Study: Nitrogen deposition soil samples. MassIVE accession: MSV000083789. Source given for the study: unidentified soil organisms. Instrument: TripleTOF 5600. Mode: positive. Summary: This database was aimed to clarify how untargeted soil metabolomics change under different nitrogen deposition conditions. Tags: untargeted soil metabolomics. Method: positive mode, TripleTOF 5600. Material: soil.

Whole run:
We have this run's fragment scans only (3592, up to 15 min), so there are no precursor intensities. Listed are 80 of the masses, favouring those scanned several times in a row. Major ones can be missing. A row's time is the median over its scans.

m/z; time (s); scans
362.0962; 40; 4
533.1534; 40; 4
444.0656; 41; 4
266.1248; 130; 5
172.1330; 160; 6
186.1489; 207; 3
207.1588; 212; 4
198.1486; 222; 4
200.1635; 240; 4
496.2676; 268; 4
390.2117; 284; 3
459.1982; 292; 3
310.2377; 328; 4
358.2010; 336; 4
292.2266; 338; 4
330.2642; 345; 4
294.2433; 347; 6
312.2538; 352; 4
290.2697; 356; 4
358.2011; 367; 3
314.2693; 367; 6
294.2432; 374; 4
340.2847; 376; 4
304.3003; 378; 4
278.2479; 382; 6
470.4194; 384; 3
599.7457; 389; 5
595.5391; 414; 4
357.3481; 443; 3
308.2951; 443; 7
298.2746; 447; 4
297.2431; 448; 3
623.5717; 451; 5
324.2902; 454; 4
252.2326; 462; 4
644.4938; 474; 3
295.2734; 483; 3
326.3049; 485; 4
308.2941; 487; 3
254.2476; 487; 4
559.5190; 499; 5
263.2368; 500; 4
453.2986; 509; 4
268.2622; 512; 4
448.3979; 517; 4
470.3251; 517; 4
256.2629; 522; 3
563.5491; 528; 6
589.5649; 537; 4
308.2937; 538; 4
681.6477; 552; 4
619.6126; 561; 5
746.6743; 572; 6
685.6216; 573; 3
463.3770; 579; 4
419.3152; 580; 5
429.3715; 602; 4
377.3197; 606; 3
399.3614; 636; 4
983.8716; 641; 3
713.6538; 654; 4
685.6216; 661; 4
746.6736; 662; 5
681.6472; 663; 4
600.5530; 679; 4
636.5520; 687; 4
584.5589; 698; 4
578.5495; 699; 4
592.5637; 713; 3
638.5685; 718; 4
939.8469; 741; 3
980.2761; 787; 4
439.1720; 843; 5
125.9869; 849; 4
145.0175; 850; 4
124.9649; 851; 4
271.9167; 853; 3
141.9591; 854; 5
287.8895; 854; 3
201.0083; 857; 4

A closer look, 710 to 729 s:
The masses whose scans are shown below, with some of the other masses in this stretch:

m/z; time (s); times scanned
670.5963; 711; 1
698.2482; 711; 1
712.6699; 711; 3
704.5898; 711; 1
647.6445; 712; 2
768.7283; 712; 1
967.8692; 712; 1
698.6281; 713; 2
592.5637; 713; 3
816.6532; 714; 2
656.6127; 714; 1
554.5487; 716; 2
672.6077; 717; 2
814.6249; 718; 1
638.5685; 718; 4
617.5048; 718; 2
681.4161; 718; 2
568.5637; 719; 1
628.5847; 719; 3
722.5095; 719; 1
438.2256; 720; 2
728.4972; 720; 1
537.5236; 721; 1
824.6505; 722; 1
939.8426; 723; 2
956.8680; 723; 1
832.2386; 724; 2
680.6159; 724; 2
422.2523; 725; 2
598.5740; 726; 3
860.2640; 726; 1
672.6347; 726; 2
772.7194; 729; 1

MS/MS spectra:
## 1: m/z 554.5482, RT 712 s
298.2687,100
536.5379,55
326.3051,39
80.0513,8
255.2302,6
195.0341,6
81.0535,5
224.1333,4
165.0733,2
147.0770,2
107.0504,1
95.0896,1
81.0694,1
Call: Neutral losses: H2O to 536.5379. Tentative composition C35H72NO3+. A better scan would help confirm this.

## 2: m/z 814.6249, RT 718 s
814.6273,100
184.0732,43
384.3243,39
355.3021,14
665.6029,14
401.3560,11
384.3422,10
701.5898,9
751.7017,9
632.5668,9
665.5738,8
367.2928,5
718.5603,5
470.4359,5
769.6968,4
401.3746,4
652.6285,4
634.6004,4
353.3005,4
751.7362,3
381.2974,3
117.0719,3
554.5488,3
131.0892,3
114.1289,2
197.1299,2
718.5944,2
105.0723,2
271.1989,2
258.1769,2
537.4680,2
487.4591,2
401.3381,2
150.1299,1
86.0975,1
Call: Likely the lipid PC 38:2 (C46H88NO8P, [M+H]+). A better scan would help confirm this. (p = 0.77)

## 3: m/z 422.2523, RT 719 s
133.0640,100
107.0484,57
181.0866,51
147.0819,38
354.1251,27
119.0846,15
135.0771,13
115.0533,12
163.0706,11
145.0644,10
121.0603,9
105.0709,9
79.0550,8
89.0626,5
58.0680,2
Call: Likely formula C23H32O6 ([M+NH4]+, ion C23H36NO6+). (p = 0.95)

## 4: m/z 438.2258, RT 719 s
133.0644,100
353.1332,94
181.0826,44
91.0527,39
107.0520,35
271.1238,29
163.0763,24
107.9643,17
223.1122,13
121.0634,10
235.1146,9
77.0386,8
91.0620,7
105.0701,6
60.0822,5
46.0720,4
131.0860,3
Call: By mass alone: 105.0701 C8H9+, 77.0386 C6H5+.

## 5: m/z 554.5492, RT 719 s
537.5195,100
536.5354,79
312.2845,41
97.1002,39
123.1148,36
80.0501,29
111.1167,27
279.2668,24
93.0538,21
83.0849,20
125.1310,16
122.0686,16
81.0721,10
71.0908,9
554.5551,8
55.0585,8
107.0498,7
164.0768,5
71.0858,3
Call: Tentative composition C35H72NO3+. (p = 0.81)

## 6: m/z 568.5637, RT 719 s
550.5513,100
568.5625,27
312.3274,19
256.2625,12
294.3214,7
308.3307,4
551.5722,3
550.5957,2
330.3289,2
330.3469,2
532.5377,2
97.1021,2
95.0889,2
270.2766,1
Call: Likely formula C36H73NO3 ([M+H]+, ion C36H74NO3+). (p = 0.98)

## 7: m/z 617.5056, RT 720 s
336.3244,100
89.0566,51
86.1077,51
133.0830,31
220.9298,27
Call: Tentative composition C37H70NaO5+. Another ion of the same compound would help confirm this.

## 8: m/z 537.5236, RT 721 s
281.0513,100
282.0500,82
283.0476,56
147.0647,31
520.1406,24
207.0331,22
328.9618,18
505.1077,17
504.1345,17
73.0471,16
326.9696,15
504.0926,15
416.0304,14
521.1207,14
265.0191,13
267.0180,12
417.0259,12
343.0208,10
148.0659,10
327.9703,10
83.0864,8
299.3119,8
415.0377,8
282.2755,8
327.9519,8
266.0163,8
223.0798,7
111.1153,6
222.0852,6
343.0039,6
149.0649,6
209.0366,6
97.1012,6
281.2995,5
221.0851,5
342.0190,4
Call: Tentative composition C35H69O3+. Another ion of the same compound would help confirm this. Some main peaks are unassigned, so the spectrum may be mixed.

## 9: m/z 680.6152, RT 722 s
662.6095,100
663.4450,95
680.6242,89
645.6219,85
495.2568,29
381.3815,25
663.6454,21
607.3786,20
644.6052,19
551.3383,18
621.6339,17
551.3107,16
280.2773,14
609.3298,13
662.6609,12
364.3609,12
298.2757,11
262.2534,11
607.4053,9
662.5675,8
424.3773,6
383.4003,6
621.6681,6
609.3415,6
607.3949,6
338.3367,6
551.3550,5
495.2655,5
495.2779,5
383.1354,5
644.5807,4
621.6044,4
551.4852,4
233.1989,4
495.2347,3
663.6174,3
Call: Neutral losses: H2O to 662.6095. Tentative composition C42H82NO5+.

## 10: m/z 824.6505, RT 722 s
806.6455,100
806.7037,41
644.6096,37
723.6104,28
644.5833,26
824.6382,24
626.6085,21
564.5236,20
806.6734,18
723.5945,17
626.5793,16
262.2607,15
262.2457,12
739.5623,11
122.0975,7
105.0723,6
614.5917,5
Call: Neutral losses: H2O to 806.6455, C6H12O6 to 644.5833. By mass alone: 122.0975 C8H12N+.

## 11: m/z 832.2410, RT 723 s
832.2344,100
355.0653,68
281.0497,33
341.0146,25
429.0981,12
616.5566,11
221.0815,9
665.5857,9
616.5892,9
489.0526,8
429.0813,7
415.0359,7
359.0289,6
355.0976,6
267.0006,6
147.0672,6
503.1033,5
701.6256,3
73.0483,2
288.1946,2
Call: Reads as siloxane background ion. (p = 0.95)

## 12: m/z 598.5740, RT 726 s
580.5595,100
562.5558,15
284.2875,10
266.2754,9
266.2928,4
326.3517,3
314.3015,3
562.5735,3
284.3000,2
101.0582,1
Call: Neutral losses: 2 H2O to 562.5558. Ion formula C37H76NO4+; adduct and structure open. A better scan would help confirm this.

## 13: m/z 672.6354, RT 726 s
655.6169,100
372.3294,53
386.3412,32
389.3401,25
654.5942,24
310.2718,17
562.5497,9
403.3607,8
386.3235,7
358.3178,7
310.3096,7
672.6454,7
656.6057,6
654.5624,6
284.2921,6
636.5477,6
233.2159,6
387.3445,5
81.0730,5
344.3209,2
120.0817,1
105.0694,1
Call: Reads as inorganic or metal-containing ion. A better scan would help confirm this. (p = 0.77)

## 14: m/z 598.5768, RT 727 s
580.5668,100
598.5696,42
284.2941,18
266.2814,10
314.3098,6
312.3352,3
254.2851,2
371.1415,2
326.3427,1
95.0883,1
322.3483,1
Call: Likely formula C37H75NO4 ([M+H]+, ion C37H76NO4+). (p = 0.99)

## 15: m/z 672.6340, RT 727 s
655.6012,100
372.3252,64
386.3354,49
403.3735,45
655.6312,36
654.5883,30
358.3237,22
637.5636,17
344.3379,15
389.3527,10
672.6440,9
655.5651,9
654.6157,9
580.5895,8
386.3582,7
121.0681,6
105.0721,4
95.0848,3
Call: Reads as inorganic or metal-containing ion. A better scan would help confirm this. (p = 0.68)

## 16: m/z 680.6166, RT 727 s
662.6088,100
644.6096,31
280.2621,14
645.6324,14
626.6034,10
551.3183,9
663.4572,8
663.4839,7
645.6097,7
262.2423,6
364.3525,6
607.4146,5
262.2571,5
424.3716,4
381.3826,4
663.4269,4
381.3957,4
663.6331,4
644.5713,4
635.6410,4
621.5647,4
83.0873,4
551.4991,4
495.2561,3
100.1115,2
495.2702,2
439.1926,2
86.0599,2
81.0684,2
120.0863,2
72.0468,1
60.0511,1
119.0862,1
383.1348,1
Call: Neutral losses: H2O to 662.6088. Likely the lipid Cer 42:2;O4 (C42H81NO5, [M+H]+). (p = 0.75)

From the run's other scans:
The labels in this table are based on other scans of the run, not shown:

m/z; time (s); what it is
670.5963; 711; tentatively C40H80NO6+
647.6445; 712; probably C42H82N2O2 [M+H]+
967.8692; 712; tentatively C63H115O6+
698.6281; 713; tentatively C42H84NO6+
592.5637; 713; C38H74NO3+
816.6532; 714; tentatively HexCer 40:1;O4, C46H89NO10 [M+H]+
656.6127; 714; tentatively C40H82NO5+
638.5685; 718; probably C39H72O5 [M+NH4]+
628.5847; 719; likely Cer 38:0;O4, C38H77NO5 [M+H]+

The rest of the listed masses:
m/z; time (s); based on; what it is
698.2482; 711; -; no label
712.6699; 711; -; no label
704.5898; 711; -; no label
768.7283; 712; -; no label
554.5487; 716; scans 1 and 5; tentatively C35H72NO3+
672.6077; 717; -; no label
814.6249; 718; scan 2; likely PC 38:2, C46H88NO8P [M+H]+
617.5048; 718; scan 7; tentatively C37H70NaO5+
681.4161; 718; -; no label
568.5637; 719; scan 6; probably C36H73NO3 [M+H]+
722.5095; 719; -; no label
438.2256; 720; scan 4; no label
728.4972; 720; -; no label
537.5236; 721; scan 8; tentatively C35H69O3+ (the spectrum may be mixed)
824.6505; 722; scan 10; no label
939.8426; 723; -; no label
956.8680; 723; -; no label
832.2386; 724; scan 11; probably a siloxane background ion
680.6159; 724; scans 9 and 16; likely Cer 42:2;O4, C42H81NO5 [M+H]+
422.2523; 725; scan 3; probably C23H32O6 [M+NH4]+
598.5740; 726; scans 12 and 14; probably C37H75NO4 [M+H]+
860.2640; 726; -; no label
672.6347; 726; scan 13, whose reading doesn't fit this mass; no label
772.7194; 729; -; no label